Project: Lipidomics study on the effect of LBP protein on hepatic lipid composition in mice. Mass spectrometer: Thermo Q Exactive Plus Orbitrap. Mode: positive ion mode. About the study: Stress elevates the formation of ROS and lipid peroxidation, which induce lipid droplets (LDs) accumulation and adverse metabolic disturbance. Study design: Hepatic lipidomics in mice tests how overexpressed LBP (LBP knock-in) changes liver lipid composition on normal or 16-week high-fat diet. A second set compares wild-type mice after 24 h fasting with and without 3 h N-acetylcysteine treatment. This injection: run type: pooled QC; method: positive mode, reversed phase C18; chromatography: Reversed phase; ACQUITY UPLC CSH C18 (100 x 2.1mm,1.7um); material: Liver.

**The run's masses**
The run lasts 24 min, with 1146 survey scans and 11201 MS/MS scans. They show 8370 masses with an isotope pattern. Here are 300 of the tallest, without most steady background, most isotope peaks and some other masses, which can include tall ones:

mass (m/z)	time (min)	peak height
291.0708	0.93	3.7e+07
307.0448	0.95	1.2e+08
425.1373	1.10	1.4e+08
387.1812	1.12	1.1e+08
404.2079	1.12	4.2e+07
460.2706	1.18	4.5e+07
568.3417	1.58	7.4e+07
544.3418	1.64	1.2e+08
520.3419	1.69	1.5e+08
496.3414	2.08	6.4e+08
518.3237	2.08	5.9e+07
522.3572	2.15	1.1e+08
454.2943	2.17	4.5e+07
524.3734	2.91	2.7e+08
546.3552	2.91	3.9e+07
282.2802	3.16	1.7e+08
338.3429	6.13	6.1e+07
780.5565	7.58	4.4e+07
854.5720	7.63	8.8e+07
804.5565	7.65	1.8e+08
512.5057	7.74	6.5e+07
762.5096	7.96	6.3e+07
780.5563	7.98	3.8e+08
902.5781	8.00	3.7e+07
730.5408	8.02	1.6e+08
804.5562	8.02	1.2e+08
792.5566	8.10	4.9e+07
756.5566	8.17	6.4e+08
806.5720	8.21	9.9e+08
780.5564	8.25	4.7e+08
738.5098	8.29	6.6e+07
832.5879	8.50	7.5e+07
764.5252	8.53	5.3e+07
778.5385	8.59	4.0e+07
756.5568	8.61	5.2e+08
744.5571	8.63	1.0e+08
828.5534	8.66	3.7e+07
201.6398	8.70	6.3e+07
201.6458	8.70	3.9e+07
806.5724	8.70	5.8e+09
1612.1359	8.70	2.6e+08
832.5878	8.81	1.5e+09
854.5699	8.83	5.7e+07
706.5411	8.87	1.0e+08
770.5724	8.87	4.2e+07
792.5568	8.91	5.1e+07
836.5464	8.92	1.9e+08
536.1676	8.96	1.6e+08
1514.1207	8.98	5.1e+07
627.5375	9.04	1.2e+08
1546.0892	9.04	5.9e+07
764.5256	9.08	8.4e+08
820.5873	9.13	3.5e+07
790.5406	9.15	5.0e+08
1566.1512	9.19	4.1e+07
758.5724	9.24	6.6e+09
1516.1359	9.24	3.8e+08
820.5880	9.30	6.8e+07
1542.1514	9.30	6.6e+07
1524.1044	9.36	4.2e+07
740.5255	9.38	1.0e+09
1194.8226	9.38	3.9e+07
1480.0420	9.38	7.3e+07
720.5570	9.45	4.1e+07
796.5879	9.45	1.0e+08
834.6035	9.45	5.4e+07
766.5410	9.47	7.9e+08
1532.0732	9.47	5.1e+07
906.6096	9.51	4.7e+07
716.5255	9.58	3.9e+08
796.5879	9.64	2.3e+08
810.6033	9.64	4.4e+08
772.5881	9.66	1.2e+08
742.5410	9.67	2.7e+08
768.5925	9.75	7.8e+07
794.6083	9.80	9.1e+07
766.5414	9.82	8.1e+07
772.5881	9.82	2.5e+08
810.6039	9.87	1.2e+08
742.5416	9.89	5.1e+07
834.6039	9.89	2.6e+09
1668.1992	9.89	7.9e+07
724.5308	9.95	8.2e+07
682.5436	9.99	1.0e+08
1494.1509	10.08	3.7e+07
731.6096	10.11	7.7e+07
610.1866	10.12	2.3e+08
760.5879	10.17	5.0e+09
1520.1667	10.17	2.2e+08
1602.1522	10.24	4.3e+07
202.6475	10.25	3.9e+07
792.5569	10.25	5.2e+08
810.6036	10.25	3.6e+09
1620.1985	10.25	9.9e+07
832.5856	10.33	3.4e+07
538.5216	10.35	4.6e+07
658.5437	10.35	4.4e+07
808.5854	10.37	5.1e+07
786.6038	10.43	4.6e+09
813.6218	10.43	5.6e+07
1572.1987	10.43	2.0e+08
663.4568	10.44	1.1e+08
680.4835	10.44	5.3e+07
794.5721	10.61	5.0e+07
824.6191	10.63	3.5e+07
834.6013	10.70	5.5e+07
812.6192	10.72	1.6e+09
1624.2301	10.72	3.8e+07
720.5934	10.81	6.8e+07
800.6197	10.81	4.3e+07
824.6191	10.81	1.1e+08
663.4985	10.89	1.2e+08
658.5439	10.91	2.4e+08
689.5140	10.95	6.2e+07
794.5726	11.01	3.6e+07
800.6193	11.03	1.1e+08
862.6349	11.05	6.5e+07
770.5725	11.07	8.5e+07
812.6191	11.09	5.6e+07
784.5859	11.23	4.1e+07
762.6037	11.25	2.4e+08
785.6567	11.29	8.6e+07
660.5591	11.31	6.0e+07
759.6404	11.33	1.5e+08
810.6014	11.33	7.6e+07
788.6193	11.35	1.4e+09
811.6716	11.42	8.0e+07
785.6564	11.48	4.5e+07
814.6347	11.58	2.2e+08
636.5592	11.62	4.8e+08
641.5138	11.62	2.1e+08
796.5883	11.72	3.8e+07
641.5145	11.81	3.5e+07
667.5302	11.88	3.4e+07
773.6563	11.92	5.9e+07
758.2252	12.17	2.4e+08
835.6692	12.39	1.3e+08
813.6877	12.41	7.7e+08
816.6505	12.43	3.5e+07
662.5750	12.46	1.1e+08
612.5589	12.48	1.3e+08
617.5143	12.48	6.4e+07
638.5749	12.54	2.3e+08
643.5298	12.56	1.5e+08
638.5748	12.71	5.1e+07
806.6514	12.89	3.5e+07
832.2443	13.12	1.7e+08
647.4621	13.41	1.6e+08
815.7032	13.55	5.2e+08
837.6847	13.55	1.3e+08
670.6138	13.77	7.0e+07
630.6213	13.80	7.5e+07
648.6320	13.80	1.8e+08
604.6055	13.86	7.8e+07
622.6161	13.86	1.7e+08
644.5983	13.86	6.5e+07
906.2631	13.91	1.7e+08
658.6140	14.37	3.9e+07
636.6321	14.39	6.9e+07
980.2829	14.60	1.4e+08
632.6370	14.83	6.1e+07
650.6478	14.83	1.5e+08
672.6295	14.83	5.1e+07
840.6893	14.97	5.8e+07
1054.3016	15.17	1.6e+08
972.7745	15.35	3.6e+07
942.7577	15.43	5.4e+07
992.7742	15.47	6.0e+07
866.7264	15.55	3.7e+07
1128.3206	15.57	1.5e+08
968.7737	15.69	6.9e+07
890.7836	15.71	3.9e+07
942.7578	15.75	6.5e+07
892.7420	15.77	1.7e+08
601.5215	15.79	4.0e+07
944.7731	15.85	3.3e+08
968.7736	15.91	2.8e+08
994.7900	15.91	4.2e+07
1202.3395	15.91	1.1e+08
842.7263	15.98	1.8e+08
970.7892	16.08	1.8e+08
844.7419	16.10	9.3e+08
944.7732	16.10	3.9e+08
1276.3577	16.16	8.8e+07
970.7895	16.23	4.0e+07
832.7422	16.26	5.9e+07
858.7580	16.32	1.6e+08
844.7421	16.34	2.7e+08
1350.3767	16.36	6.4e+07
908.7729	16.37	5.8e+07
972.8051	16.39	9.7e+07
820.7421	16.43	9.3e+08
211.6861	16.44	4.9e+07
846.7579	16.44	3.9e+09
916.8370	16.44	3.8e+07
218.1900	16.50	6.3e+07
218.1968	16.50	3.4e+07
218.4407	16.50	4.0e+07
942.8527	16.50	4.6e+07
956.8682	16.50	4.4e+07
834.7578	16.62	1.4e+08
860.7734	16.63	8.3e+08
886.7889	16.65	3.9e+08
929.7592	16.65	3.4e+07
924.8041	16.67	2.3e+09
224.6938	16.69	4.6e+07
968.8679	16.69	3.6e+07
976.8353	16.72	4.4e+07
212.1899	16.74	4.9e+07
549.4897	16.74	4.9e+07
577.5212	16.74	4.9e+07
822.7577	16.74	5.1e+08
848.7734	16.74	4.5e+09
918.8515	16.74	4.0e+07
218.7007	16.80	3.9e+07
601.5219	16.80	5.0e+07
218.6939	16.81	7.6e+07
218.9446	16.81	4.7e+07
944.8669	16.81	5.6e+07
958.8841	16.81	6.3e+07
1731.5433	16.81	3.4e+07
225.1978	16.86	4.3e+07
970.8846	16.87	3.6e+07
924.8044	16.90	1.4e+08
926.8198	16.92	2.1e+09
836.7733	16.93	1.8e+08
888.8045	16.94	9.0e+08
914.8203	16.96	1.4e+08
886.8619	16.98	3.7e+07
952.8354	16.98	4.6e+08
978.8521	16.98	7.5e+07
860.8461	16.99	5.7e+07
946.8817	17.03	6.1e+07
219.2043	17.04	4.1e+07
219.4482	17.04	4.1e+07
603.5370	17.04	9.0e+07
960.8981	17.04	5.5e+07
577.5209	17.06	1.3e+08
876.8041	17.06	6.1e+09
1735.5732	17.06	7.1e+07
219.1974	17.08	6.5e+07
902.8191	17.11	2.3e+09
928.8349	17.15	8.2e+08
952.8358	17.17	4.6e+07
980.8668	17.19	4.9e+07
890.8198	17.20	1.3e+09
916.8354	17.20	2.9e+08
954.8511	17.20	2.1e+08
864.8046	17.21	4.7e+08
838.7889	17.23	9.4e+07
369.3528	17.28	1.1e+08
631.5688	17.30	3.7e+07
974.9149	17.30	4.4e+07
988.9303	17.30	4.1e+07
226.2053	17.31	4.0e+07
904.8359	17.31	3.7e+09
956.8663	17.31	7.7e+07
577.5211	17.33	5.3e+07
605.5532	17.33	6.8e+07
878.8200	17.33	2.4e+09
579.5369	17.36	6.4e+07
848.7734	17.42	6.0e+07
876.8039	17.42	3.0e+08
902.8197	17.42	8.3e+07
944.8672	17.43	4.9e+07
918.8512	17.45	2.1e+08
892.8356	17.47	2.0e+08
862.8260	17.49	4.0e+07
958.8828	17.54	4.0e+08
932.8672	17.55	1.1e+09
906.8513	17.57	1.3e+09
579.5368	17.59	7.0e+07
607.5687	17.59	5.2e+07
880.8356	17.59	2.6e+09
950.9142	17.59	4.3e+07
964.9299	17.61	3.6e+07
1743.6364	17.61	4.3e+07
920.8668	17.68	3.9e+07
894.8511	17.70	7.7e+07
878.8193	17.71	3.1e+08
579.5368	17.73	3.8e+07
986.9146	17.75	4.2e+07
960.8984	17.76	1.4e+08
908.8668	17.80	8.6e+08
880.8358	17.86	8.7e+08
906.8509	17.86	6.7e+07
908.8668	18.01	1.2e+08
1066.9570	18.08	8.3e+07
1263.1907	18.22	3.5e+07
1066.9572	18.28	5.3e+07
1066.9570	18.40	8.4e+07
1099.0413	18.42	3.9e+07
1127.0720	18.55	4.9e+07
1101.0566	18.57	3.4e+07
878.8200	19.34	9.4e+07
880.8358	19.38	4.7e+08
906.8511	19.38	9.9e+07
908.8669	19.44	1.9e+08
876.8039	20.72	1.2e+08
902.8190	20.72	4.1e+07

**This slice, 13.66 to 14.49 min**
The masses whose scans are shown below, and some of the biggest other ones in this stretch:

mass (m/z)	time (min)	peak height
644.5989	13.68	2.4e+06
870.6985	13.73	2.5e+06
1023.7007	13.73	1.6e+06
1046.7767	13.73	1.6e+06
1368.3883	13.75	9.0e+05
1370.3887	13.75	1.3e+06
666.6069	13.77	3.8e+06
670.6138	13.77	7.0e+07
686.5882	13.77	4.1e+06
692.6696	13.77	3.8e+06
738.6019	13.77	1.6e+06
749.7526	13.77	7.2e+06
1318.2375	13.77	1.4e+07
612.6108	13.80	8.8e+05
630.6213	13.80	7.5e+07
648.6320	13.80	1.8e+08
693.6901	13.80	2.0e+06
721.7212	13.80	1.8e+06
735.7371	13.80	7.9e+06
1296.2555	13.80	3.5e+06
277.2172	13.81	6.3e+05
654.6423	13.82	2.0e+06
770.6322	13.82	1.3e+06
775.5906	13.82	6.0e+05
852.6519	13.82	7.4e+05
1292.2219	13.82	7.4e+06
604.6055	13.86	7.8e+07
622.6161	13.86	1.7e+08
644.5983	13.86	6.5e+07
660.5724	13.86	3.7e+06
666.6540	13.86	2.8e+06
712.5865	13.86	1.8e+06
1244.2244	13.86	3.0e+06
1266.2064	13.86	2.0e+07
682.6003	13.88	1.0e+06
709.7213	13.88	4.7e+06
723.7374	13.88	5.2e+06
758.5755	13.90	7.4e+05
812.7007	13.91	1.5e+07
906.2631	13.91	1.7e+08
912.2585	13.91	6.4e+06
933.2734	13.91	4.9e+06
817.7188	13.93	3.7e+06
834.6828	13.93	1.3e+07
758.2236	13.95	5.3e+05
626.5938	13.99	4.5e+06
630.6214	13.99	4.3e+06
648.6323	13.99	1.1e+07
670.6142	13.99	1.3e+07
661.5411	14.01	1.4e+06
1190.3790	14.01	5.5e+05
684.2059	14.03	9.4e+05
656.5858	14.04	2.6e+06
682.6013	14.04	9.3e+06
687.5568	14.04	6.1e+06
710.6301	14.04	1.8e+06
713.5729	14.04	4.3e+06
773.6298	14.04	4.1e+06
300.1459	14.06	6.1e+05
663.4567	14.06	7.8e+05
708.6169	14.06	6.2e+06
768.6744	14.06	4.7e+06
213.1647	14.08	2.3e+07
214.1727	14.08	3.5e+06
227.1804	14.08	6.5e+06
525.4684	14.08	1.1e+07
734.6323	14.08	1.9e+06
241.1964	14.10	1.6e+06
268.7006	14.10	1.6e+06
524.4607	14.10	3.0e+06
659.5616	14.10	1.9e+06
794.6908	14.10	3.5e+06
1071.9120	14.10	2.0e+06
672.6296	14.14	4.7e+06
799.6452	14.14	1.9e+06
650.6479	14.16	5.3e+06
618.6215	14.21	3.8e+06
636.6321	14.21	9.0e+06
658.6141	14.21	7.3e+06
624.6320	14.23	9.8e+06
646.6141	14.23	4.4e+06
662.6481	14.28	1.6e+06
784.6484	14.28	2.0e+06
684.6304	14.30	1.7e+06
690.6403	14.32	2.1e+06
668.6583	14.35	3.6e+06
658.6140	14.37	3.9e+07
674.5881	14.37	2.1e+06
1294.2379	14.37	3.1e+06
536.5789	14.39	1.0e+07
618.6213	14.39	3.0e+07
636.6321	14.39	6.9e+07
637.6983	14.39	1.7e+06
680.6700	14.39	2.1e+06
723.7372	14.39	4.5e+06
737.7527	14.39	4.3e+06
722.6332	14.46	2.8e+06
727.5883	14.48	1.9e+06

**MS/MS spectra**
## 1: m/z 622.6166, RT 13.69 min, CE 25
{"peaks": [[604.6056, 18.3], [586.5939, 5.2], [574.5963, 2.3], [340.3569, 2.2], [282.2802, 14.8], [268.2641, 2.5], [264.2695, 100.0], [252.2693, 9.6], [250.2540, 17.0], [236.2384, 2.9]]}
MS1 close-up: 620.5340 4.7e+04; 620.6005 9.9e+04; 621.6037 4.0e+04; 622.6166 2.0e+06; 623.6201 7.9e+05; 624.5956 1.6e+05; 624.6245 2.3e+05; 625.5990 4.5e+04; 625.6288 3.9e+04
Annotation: Lipid: Cer 18:1;O2/22:0 (C40H79NO3, [M+H]+).
Peak assignments: 250.2540 C17H32N+; 282.2802 C18H36NO+; 604.6056 C40H78NO2+ (H2O lost)

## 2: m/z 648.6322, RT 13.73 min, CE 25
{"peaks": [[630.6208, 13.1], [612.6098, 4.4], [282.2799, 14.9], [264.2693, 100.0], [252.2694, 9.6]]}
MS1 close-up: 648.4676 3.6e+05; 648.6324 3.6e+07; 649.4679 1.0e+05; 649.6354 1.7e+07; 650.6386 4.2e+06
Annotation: [M+H]+ of Cer 18:1;O2/24:1, C42H81NO3 (rule-based lipid annotation).
Peak assignments: 630.6208 C42H80NO2+ (H2O lost)

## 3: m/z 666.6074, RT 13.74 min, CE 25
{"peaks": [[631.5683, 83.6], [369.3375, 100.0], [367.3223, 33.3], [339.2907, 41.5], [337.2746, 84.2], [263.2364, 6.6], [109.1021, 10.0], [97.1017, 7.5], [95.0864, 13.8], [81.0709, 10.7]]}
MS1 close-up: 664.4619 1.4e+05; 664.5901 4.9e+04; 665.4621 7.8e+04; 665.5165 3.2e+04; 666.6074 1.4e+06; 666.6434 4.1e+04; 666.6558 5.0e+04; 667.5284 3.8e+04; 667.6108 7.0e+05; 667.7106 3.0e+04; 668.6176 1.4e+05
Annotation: Lipid: DG 38:2 (C41H76O5, [M+NH4]+).
Peak assignments: 81.0709 C6H9+; 95.0864 C7H11+; 97.1017 C7H13+; 109.1021 C8H13+; 339.2907 C21H39O3+; 367.3223 C23H43O3+; 631.5683 C41H75O4+ (H2O + NH3 lost)

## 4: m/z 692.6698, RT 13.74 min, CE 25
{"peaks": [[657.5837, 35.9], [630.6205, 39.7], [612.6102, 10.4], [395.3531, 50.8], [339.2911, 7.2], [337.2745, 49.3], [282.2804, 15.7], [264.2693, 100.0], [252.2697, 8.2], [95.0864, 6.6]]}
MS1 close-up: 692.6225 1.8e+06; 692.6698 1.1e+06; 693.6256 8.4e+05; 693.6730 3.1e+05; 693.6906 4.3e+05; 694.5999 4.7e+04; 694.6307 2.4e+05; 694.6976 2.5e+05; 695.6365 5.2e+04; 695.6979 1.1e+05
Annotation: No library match. No formula scored well. Small ions: 95.0864 C7H11+. The spectrum may be mixed.

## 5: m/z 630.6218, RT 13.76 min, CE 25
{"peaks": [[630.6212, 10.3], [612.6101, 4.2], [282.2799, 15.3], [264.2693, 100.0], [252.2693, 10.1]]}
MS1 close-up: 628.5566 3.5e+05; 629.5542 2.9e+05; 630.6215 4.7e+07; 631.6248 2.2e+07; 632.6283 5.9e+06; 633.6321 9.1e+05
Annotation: Appears at about the same time as scan 2, and together they fit one molecule, C42H81NO3, as [M+H]+ there and [M+H-H2O]+ here. That would make the ion C42H80NO2+.

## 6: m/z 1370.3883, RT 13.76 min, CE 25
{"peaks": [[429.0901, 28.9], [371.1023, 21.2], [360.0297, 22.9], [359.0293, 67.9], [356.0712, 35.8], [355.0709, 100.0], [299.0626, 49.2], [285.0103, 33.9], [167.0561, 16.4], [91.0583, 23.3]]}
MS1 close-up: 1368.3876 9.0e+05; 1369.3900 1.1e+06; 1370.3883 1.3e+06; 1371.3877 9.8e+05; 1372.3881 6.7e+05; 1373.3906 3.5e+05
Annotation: Likely siloxane background ion. (p = 0.95)

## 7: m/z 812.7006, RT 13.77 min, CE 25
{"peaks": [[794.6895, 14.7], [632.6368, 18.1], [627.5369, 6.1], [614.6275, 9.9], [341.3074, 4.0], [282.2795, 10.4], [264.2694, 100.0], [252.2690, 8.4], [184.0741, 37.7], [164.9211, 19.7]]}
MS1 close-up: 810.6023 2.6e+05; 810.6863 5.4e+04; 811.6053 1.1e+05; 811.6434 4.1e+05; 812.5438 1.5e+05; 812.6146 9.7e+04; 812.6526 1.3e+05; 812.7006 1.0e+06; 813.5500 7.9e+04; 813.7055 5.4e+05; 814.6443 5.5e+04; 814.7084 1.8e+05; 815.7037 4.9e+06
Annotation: The fragments point to hexosylceramide: HexCer 18:1;O2/24:0, C48H93NO8, [M+H]+. Double-bond positions are not determined.
Peak assignments: 614.6275 C42H80NO+ (C6H14O7 lost); 632.6368 C42H82NO2+ (C6H12O6 lost)

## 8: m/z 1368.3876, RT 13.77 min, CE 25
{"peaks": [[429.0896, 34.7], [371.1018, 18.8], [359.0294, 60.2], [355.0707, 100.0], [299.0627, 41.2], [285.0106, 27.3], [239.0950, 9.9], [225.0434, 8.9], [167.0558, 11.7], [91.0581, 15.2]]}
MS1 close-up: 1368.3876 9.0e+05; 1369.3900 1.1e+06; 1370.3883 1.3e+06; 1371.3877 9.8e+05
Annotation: Likely siloxane background ion. (p = 0.95)

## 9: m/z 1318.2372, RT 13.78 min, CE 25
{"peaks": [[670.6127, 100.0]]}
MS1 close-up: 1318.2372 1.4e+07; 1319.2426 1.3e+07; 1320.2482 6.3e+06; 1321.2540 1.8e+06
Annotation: Comes out with scan 2, and together they fit one molecule, C42H81NO3, as [M+H]+ there and [2M+Na]+ here. That would make the ion C84H162N2NaO6+.

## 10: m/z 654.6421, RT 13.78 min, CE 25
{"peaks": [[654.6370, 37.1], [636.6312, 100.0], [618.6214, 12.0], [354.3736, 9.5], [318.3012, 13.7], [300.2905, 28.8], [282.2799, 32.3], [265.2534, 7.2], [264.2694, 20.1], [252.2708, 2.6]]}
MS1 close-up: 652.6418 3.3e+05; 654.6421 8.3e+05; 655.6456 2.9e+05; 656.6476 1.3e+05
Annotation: Best ion formula, uncertain: C41H84NO4+. The call may need more than this one scan. (p = 0.54).
Peak assignments: 618.6214 C41H80NO2+ (2 H2O lost); 636.6312 C41H82NO3+ (H2O lost); 654.6370 C41H84NO4+ precursor

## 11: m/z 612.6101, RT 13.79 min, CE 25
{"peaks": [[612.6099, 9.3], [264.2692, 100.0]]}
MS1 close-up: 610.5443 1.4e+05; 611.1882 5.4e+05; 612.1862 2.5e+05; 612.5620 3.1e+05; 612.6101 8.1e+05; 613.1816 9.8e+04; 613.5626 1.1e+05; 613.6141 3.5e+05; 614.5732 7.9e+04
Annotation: Elutes with scan 2, and the two masses fit one molecule, C42H81NO3, as [M+H]+ there and [M+H-2H2O]+ here. That would make the ion C42H78NO+.

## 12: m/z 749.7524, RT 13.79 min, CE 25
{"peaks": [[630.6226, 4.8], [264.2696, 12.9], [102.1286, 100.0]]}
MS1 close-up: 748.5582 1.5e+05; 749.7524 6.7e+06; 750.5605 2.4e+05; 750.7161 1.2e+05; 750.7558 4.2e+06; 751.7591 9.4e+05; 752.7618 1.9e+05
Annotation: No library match. Ranked ion formulas (unconfirmed): C48H97N2O3+ 0.48. Small ions: 102.1286 C6H16N+.

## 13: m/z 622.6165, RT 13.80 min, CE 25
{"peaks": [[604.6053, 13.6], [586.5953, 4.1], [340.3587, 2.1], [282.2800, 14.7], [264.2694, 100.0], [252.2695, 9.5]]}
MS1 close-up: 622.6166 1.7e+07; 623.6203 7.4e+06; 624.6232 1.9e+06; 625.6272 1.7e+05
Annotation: Lipid: Cer 18:1;O2/22:0 (C40H79NO3, [M+H]+).
Peak assignments: 252.2695 C17H34N+; 586.5953 C40H76NO+ (2 H2O lost); 604.6053 C40H78NO2+ (H2O lost)

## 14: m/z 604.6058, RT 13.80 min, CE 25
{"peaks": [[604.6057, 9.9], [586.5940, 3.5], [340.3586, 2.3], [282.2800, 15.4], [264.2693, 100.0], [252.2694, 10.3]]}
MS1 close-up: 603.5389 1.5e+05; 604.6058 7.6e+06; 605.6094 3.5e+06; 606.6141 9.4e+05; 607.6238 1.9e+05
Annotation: Appears at about the same time as scan 1, and the two masses fit one molecule, C40H79NO3, as [M+H]+ there and [M+H-H2O]+ here. So this ion is probably C40H78NO2+.

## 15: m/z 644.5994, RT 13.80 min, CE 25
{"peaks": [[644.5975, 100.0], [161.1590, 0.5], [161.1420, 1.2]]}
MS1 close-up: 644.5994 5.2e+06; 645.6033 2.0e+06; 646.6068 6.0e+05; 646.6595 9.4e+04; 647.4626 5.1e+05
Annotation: Elutes with scan 1, and together they fit one molecule, C40H79NO3, as [M+H]+ there and [M+Na]+ here. [M+Na]+ of Cer 40:1;O2, C40H79NO3. This ion alone may not settle the call. (p = 0.93)

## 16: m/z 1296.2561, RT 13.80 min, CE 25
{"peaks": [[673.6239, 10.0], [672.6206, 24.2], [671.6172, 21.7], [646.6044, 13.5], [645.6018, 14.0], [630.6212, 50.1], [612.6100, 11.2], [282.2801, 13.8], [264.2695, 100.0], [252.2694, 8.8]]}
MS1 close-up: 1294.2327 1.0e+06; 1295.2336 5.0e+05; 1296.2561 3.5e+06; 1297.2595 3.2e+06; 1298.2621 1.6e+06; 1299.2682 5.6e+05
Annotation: Elutes with scan 2, and together they fit one molecule, C42H81NO3, as [M+H]+ there and [2M+H]+ here. The ion is then C84H163N2O6+.

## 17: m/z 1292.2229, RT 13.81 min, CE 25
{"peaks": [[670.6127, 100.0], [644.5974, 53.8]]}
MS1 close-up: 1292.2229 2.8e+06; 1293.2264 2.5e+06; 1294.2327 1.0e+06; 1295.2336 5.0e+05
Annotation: Best ion formula, uncertain: C84H159N2O6+. This ion alone may not settle the call. Much of the strong signal is not assigned to this ion.

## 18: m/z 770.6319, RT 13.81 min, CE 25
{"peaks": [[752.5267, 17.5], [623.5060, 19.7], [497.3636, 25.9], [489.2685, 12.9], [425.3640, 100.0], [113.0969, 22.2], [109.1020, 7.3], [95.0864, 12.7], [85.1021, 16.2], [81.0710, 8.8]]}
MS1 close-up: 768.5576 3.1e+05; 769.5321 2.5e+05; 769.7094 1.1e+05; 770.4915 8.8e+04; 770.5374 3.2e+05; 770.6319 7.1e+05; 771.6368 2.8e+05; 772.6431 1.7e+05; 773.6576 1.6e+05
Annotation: Level 3: TG 45:6 | C48H80O6 | [M+NH4]+.
Peak assignments: 81.0710 C6H9+; 85.1021 C6H13+; 95.0864 C7H11+; 109.1020 C8H13+; 113.0969 C7H13O+; 623.5060 C41H67O4+ (C7H17NO2 lost)

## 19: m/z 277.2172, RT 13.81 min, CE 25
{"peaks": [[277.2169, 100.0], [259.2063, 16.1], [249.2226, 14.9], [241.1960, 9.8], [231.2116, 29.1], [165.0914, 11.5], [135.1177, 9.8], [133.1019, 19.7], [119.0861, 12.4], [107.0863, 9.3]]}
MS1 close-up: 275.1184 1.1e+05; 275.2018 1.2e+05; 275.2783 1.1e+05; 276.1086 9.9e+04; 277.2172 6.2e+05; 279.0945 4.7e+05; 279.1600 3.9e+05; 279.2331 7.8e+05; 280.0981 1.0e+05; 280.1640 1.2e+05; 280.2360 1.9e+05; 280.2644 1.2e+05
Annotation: Ion formula C18H29O2+; adduct and structure open. (p = 1.00).
Peak assignments: 107.0863 C8H11+ (C10H18O2 lost); 119.0861 C9H11+ (C9H18O2 lost); 133.1019 C10H13+ (C8H16O2 lost); 135.1177 C10H15+ (C8H14O2 lost); 165.0914 C10H13O2+ (C8H16 lost); 231.2116 C17H27+ (CH2O2 lost); 241.1960 C18H25+ (2 H2O lost); 249.2226 C17H29O+ (CO lost); 277.2169 C18H29O2+ precursor

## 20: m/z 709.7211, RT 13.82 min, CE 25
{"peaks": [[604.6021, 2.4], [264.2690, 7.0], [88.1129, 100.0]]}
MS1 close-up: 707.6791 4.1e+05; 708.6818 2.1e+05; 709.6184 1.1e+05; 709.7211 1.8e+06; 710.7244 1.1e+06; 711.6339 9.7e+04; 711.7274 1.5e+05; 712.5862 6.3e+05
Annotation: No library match. Ranked ion formulas (unconfirmed): C45H93N2O3+ 0.26. Small ions: 88.1129 C5H14N+.

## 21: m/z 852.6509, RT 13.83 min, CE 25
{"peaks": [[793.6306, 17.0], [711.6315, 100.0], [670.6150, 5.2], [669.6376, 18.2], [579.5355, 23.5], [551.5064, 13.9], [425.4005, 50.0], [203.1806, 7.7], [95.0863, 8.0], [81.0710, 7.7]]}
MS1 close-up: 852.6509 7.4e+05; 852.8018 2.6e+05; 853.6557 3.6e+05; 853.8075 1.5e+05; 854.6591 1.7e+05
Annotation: Ion formula C49H91NO8P+; adduct and structure open. (p = 0.99). Likely class: Glycerophospholipids.
Peak assignments: 81.0710 C6H9+; 95.0863 C7H11+; 203.1806 C15H23+; 425.4005 C27H53O3+; 551.5064 C35H67O4+; 669.6376 C42H86O3P+ (C7H5NO5 lost); 711.6315 C47H83O4+ (C2H8NO4P lost)

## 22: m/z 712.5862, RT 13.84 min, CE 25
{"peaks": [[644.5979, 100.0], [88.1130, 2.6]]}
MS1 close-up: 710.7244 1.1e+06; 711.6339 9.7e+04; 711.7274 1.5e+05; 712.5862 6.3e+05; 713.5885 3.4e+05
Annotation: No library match. Ranked ion formulas (unconfirmed): C40H78N3O7+ 0.09.

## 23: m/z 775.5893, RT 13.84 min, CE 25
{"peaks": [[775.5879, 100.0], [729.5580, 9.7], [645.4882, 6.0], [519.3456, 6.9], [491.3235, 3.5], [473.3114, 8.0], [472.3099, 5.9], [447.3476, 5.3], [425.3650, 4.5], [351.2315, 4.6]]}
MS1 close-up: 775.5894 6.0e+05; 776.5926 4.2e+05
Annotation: Elutes with scan 18, and the two masses fit one molecule, C48H80O6, as [M+NH4]+ there and [M+Na]+ here. That would make the ion C48H80NaO6+.

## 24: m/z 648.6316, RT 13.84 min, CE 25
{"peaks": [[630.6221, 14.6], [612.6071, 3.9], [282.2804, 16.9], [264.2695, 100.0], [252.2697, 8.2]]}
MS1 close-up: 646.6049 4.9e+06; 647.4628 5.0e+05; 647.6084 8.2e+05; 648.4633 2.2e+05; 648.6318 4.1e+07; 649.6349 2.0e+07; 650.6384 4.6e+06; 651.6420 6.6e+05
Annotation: The fragments point to ceramide: Cer 18:1;O2/24:1, C42H81NO3, [M+H]+. Double-bond positions are not determined.
Peak assignments: 252.2697 C17H34N+; 282.2804 C18H36NO+; 630.6221 C42H80NO2+ (H2O lost)

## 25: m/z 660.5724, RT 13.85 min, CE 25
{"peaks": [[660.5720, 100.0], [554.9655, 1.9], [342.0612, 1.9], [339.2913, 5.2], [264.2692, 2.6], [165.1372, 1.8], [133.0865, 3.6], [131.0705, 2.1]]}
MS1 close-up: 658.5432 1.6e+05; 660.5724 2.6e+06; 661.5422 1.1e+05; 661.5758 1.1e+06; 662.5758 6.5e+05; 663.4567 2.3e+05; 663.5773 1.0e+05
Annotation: Comes out with scan 1, and the two masses fit one molecule, C40H79NO3, as [M+H]+ there and [M+K]+ here. A weak lead: Cer 40:1;O2, C40H79NO3, [M+K]+. This ion alone may not settle the call. (p = 0.51).
Peak assignments: 131.0705 C6H11O3+; 339.2913 C21H39O3+; 660.5720 C40H79KNO3+ precursor

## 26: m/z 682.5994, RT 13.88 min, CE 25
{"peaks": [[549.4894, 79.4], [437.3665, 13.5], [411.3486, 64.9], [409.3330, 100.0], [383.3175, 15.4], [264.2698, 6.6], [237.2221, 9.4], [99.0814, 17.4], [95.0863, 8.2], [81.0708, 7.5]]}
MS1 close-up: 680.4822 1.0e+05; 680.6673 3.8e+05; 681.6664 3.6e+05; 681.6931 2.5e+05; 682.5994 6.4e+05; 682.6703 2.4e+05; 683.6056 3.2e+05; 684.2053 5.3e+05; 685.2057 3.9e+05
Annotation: Level 3: TG 38:1 | C41H76O6 | [M+NH4]+.
Peak assignments: 81.0708 C6H9+; 95.0863 C7H11+; 99.0814 C6H11O+; 237.2221 C16H29O+; 264.2698 C18H34N+; 383.3175 C23H43O4+; 409.3330 C25H45O4+; 411.3486 C25H47O4+; 437.3665 C27H49O4+

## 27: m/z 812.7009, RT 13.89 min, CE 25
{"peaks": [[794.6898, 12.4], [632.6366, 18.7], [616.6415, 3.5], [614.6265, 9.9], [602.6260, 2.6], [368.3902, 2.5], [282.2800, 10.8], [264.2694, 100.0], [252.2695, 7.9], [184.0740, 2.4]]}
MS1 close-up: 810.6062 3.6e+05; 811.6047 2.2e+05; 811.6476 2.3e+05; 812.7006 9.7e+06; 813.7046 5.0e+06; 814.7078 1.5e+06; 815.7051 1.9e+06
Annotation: HexCer 18:1;O2/24:0, C48H93NO8, [M+H]+; hexosylceramide by its class-specific fragments.
Peak assignments: 252.2695 C17H34N+; 614.6265 C42H80NO+ (C6H14O7 lost); 632.6366 C42H82NO2+ (C6H12O6 lost); 794.6898 C48H92NO7+ (H2O lost)

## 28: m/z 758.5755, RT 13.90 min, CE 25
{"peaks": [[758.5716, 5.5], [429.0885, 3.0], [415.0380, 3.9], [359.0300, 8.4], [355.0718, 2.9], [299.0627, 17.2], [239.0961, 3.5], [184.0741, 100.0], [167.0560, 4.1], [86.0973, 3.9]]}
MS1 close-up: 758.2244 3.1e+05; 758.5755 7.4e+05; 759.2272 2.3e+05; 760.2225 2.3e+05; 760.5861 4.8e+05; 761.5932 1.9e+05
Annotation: [M+H]+ of PC 34:2, C42H80NO8P (rule-based lipid annotation).
Peak assignments: 184.0741 C5H15NO4P+; 758.5716 C42H81NO8P+ precursor

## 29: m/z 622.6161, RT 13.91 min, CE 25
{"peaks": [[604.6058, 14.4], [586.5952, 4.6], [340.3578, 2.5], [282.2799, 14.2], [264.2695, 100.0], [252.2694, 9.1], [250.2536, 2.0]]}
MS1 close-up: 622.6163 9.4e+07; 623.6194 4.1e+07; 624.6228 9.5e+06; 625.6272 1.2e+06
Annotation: Cer 18:1;O2/22:0, C40H79NO3, [M+H]+; ceramide by its class-specific fragments.
Peak assignments: 586.5952 C40H76NO+ (2 H2O lost); 604.6058 C40H78NO2+ (H2O lost)

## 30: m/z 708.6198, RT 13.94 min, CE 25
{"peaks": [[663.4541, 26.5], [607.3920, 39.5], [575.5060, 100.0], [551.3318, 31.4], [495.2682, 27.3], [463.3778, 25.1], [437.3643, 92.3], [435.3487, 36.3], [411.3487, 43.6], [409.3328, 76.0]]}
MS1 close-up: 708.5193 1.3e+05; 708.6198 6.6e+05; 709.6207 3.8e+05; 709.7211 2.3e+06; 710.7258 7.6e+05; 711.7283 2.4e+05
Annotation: [M+NH4]+ of TG 40:2, C43H78O6 (rule-based lipid annotation). Sum composition; the individual chains are not resolved.
Peak assignments: 409.3328 C25H45O4+; 411.3487 C25H47O4+; 435.3487 C27H47O4+; 437.3643 C27H49O4+; 575.5060 C37H67O4+ (C6H15NO2 lost)

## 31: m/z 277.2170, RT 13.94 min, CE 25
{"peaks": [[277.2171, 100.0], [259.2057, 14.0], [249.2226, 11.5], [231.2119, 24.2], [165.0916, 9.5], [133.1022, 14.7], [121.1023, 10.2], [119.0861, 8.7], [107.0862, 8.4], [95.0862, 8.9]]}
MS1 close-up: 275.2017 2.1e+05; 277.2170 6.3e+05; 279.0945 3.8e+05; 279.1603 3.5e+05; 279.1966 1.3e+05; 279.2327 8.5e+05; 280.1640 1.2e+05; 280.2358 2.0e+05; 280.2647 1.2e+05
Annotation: Ion formula C18H29O2+; adduct and structure open. (p = 1.00).
Peak assignments: 95.0862 C7H11+ (C11H18O2 lost); 107.0862 C8H11+ (C10H18O2 lost); 119.0861 C9H11+ (C9H18O2 lost); 121.1023 C9H13+ (C9H16O2 lost); 133.1022 C10H13+ (C8H16O2 lost); 165.0916 C10H13O2+ (C8H16 lost); 231.2119 C17H27+ (CH2O2 lost); 249.2226 C17H29O+ (CO lost); 277.2171 C18H29O2+ precursor

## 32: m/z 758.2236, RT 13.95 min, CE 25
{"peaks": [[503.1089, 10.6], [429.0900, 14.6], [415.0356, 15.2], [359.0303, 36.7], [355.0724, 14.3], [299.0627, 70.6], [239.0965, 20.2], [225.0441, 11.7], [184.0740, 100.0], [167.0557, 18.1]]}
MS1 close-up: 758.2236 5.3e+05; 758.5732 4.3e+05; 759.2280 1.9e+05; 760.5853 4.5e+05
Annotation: Likely siloxane background ion. (p = 0.95)

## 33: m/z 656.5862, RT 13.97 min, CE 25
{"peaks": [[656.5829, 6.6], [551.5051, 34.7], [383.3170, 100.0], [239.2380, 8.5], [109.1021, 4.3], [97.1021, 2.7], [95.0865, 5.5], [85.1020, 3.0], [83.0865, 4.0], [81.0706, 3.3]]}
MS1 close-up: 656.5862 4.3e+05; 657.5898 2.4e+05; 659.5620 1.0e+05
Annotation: Likely formula C39H74O6 ([M+NH4]+, ion C39H78NO6+). (p = 0.95). Likely class: Glycerolipids.
Peak assignments: 83.0865 C6H11+; 95.0865 C7H11+; 109.1021 C8H13+; 239.2380 C16H31O+; 383.3170 C23H43O4+; 656.5829 C39H78NO6+ precursor

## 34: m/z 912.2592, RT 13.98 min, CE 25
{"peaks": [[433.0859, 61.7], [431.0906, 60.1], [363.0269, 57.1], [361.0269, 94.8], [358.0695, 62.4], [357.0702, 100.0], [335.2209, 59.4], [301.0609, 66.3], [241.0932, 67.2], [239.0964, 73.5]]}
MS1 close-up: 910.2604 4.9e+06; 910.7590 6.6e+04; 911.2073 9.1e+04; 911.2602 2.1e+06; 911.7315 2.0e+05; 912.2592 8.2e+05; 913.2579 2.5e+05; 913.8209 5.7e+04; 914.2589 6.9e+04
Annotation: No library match. No formula scored well.

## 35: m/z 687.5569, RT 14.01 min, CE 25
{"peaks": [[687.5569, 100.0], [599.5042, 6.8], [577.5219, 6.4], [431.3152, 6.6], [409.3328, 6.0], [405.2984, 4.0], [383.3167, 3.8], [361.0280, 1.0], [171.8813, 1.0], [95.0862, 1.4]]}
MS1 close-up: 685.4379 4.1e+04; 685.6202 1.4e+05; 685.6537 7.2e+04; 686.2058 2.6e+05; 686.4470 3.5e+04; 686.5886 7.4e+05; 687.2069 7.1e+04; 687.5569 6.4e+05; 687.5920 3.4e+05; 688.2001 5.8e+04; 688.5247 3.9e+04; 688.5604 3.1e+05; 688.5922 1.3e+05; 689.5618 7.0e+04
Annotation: Likely formula C41H76O6 ([M+Na]+, ion C41H76NaO6+). (p = 0.97). Likely class: Glycerolipids.
Peak assignments: 95.0862 C7H11+; 383.3167 C21H44NaO4+; 431.3152 C25H44NaO4+; 599.5042 C37H68NaO4+ (C4H8O2 lost); 687.5569 C41H76NaO6+ precursor

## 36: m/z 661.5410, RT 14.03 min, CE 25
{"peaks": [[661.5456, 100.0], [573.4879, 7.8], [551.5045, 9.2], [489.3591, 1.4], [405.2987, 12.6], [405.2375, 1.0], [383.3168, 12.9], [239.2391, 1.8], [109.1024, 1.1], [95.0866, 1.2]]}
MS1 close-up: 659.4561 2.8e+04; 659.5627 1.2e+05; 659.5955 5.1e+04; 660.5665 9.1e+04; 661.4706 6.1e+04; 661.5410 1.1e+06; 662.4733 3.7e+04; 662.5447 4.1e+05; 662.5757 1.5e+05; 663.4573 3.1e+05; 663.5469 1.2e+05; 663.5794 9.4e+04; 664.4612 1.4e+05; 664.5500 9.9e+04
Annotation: Comes out with scan 33, and together they fit one molecule, C39H74O6, as [M+NH4]+ there and [M+Na]+ here. So this ion is probably C39H74NaO6+.
Peak assignments: 95.0866 C7H11+; 109.1024 C8H13+; 239.2391 C16H31O+; 383.3168 C21H44NaO4+; 489.3591 C28H50NaO5+ (C11H24O lost); 551.5045 C33H68NaO4+ (C6H6O2 lost); 573.4879 C35H66NaO4+ (C4H8O2 lost); 661.5456 C39H74NaO6+ precursor

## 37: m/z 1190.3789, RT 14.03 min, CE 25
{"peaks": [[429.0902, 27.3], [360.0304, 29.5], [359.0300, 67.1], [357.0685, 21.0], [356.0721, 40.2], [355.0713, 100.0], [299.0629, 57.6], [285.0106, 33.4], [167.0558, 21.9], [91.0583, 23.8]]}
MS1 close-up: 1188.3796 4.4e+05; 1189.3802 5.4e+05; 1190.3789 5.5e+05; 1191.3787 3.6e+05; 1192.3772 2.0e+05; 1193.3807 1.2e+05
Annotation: Likely siloxane background ion. (p = 0.95)

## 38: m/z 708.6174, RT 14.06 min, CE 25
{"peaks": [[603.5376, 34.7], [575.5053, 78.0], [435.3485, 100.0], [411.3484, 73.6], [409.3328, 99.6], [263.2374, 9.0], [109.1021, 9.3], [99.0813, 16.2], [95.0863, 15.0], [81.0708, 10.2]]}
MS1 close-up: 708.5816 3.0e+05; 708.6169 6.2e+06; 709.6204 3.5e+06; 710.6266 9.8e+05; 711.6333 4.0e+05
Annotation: triacylglycerol; TG 40:2; C43H78O6; [M+NH4]+.
Peak assignments: 81.0708 C6H9+; 95.0863 C7H11+; 99.0813 C6H11O+; 109.1021 C8H13+; 409.3328 C25H45O4+; 411.3484 C25H47O4+; 435.3485 C27H47O4+; 603.5376 C39H71O4+ (C4H11NO2 lost)

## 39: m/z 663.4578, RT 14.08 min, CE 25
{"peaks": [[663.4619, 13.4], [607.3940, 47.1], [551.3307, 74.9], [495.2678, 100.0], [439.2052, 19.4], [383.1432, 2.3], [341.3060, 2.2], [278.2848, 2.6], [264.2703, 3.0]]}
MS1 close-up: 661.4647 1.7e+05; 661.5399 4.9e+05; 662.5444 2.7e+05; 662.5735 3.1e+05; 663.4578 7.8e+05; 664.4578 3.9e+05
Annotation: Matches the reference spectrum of Tris(2,4-di-tert-butylphenyl)phosphate. Formula C42H63O4P, ion [M+H]+, structure CC(C)(C)c1ccc(OP(=O)(Oc2ccc(C(C)(C)C)cc2C(C)(C)C)Oc2ccc(C(C)(C)C)cc2C(C)(C)C)c(C(C)(C)C)c1. Isomers are not excluded. Compound class: Organic phosphoric acids and derivatives.
Peak assignments: 383.1432 C22H24O4P+; 439.2052 C26H32O4P+; 495.2678 C30H40O4P+ (C12H24 lost); 551.3307 C34H48O4P+ (C8H16 lost); 607.3940 C38H56O4P+ (C4H8 lost); 663.4619 C42H64O4P+ precursor

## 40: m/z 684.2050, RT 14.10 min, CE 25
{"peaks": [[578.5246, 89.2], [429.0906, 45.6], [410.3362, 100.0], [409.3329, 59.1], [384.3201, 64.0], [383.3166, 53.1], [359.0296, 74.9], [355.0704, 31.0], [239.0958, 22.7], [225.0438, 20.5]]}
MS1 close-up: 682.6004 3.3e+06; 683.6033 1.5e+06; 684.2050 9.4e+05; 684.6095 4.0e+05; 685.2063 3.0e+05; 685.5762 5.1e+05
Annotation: Likely siloxane background ion. (p = 0.95)

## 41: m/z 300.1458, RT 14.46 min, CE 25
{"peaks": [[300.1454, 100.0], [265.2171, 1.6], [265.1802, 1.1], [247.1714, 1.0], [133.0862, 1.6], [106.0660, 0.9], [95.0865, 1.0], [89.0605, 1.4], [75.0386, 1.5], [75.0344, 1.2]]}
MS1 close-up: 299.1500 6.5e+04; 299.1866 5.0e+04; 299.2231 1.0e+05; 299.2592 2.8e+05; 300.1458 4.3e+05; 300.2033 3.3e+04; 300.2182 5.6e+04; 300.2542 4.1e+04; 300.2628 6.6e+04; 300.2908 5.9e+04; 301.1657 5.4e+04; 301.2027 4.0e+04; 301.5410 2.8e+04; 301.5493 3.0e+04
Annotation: Best ion formula, uncertain: C14H22NO6+. The call may need more than this one scan.

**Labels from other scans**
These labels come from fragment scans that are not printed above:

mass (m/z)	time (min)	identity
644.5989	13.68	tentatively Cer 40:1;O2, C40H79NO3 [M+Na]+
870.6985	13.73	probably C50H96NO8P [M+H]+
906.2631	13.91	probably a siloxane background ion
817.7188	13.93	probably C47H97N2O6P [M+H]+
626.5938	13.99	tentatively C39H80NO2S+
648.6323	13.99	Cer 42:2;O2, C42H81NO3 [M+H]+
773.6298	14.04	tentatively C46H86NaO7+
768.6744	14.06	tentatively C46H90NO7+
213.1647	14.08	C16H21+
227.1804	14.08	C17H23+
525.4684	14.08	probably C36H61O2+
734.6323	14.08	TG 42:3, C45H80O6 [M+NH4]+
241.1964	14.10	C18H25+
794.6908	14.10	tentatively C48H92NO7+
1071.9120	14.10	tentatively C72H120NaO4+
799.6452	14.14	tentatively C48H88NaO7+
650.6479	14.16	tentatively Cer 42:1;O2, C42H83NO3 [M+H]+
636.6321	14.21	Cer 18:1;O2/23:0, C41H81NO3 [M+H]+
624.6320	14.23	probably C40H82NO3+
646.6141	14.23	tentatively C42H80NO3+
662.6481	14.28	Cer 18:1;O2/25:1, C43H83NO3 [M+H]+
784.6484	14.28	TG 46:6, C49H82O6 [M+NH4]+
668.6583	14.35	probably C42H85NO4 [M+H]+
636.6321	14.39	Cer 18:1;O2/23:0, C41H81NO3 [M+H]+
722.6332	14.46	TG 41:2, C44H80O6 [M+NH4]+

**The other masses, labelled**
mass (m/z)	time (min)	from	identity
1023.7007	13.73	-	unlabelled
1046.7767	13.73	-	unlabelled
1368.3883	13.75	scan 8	probably a siloxane background ion
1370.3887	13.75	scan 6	probably a siloxane background ion
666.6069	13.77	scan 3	DG 38:2, C41H76O5 [M+NH4]+
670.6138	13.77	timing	probably [M+Na]+ of the molecule that gives 648.6320 (Cer 18:1;O2/24:1)
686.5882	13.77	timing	probably [M+K]+ of the molecule that gives 648.6320 (Cer 18:1;O2/24:1)
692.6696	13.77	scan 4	unlabelled
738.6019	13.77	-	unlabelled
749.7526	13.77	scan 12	unlabelled
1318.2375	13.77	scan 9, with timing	probably [2M+Na]+ of the molecule that gives 648.6320 (Cer 18:1;O2/24:1)
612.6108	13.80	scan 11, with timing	probably [M+H-2H2O]+ of the molecule that gives 648.6320 (Cer 18:1;O2/24:1)
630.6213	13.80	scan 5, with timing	probably [M+H-H2O]+ of the molecule that gives 648.6320 (Cer 18:1;O2/24:1)
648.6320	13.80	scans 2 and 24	Cer 18:1;O2/24:1, C42H81NO3 [M+H]+
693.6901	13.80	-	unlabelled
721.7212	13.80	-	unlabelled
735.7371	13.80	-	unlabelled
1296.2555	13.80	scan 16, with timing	probably [2M+H]+ of the molecule that gives 648.6320 (Cer 18:1;O2/24:1)
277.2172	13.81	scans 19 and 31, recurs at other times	C18H29O2+ (perhaps background, or a peak's tail)
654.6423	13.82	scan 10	tentatively C41H84NO4+
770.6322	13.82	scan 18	TG 45:6, C48H80O6 [M+NH4]+
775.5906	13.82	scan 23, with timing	probably [M+Na]+ of the molecule that gives 770.6322 (TG 45:6)
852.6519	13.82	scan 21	C49H91NO8P+
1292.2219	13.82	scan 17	tentatively C84H159N2O6+ (the spectrum may be mixed)
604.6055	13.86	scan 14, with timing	probably [M+H-H2O]+ of the molecule that gives 622.6161 (Cer 18:1;O2/22:0)
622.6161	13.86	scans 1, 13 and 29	Cer 18:1;O2/22:0, C40H79NO3 [M+H]+
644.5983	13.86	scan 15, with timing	probably [M+Na]+ of the molecule that gives 622.6161 (Cer 18:1;O2/22:0)
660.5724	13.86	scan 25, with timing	probably [M+K]+ of the molecule that gives 622.6161 (Cer 18:1;O2/22:0)
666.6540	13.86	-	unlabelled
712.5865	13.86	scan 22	unlabelled
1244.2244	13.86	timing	probably [2M+H]+ of the molecule that gives 622.6161 (Cer 18:1;O2/22:0)
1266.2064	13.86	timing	probably [2M+Na]+ of the molecule that gives 622.6161 (Cer 18:1;O2/22:0)
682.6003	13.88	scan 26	TG 38:1, C41H76O6 [M+NH4]+
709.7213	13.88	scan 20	unlabelled
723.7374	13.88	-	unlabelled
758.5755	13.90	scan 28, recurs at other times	PC 34:2, C42H80NO8P [M+H]+ (perhaps background, or a peak's tail)
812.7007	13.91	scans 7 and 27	HexCer 18:1;O2/24:0, C48H93NO8 [M+H]+
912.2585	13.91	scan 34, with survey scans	probably an isotope peak of 909.2610
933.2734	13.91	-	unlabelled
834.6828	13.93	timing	probably [M+Na]+ of the molecule that gives 812.7007 (HexCer 18:1;O2/24:0)
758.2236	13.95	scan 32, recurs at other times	probably a siloxane background ion (perhaps background, or a peak's tail)
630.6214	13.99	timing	probably [M+H-H2O]+ of the molecule that gives 648.6323 (Cer 42:2;O2)
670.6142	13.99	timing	probably [M+Na]+ of the molecule that gives 648.6323 (Cer 42:2;O2)
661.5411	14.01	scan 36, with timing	probably [M+Na]+ of the molecule that gives 656.5858 (C39H74O6)
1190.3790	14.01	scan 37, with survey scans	probably an isotope peak of 1189.3795
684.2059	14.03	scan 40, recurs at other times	probably a siloxane background ion (perhaps background, or a peak's tail)
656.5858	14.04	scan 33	probably C39H74O6 [M+NH4]+
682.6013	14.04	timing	probably [M+NH4]+ of the molecule that gives 687.5568 (C41H76O6)
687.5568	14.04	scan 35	probably C41H76O6 [M+Na]+
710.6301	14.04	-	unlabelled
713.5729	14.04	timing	probably [M+Na]+ of the molecule that gives 708.6169 (TG 40:2)
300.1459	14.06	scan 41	tentatively C14H22NO6+
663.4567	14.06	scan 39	putatively Tris(2,4-di-tert-butylphenyl)phosphate, C42H63O4P [M+H]+, usually a lab contaminant
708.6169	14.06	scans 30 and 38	TG 40:2, C43H78O6 [M+NH4]+
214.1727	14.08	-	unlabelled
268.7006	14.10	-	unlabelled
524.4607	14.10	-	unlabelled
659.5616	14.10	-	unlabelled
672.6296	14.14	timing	probably [M+Na]+ of the molecule that gives 650.6479 (tentatively Cer 42:1;O2)
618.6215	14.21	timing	probably [M+H-H2O]+ of the molecule that gives 636.6321 (Cer 18:1;O2/23:0)
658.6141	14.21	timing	probably [M+Na]+ of the molecule that gives 636.6321 (Cer 18:1;O2/23:0)
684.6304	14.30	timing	probably [M+Na]+ of the molecule that gives 662.6481 (Cer 18:1;O2/25:1)
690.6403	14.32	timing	probably [M+Na]+ of the molecule that gives 668.6583 (C42H85NO4)
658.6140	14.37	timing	probably [M+Na]+ of the molecule that gives 636.6321 (Cer 18:1;O2/23:0)
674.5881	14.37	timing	probably [M+K]+ of the molecule that gives 636.6321 (Cer 18:1;O2/23:0)
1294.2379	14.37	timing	probably [2M+Na]+ of the molecule that gives 636.6321 (Cer 18:1;O2/23:0)
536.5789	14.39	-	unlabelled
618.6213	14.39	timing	probably [M+H-H2O]+ of the molecule that gives 636.6321 (Cer 18:1;O2/23:0)
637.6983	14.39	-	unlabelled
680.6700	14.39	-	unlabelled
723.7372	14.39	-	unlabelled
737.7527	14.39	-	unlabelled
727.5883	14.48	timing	probably [M+Na]+ of the molecule that gives 722.6332 (TG 41:2)

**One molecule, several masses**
- At 13.80 min, 7 masses probably come from one molecule, Cer 18:1;O2/24:1 (C42H81NO3): 648.6320 [M+H]+, 670.6138 [M+Na]+, 686.5882 [M+K]+, 630.6213 [M+H-H2O]+, 612.6108 [M+H-2H2O]+, 1296.2555 [2M+H]+ and 1318.2375 [2M+Na]+.
- At 13.82 min, 2 masses probably come from one molecule, TG 45:6 (C48H80O6): 770.6322 [M+NH4]+ and 775.5906 [M+Na]+.
- At 13.86 min, 6 masses probably come from one molecule, Cer 18:1;O2/22:0 (C40H79NO3): 622.6161 [M+H]+, 644.5983 [M+Na]+, 660.5724 [M+K]+, 604.6055 [M+H-H2O]+, 1244.2244 [2M+H]+ and 1266.2064 [2M+Na]+.
- At 13.91 min, 2 masses probably come from one molecule, HexCer 18:1;O2/24:0 (C48H93NO8): 812.7007 [M+H]+ and 834.6828 [M+Na]+.
- At 13.99 min, 3 masses probably come from one molecule, Cer 42:2;O2 (C42H81NO3): 648.6323 [M+H]+, 670.6142 [M+Na]+ and 630.6214 [M+H-H2O]+.
- At 14.04 min, 2 masses probably come from one molecule, C41H76O6: 687.5568 [M+Na]+ and 682.6013 [M+NH4]+.
- At 14.04 min, 2 masses probably come from one molecule, C39H74O6: 656.5858 [M+NH4]+ and 661.5411 [M+Na]+.
- At 14.06 min, 2 masses probably come from one molecule, TG 40:2 (C43H78O6): 708.6169 [M+NH4]+ and 713.5729 [M+Na]+.
- At 14.16 min, 2 masses probably come from one molecule, tentatively Cer 42:1;O2 (C42H83NO3): 650.6479 [M+H]+ and 672.6296 [M+Na]+.
- At 14.21 min, 3 masses probably come from one molecule, Cer 18:1;O2/23:0 (C41H81NO3): 636.6321 [M+H]+, 658.6141 [M+Na]+ and 618.6215 [M+H-H2O]+.
- At 14.28 min, 2 masses probably come from one molecule, Cer 18:1;O2/25:1 (C43H83NO3): 662.6481 [M+H]+ and 684.6304 [M+Na]+.
- At 14.35 min, 2 masses probably come from one molecule, C42H85NO4: 668.6583 [M+H]+ and 690.6403 [M+Na]+.
- At 14.39 min, 5 masses probably come from one molecule, Cer 18:1;O2/23:0 (C41H81NO3): 636.6321 [M+H]+, 658.6140 [M+Na]+, 674.5881 [M+K]+, 618.6213 [M+H-H2O]+ and 1294.2379 [2M+Na]+.
- At 14.46 min, 2 masses probably come from one molecule, TG 41:2 (C44H80O6): 722.6332 [M+NH4]+ and 727.5883 [M+Na]+.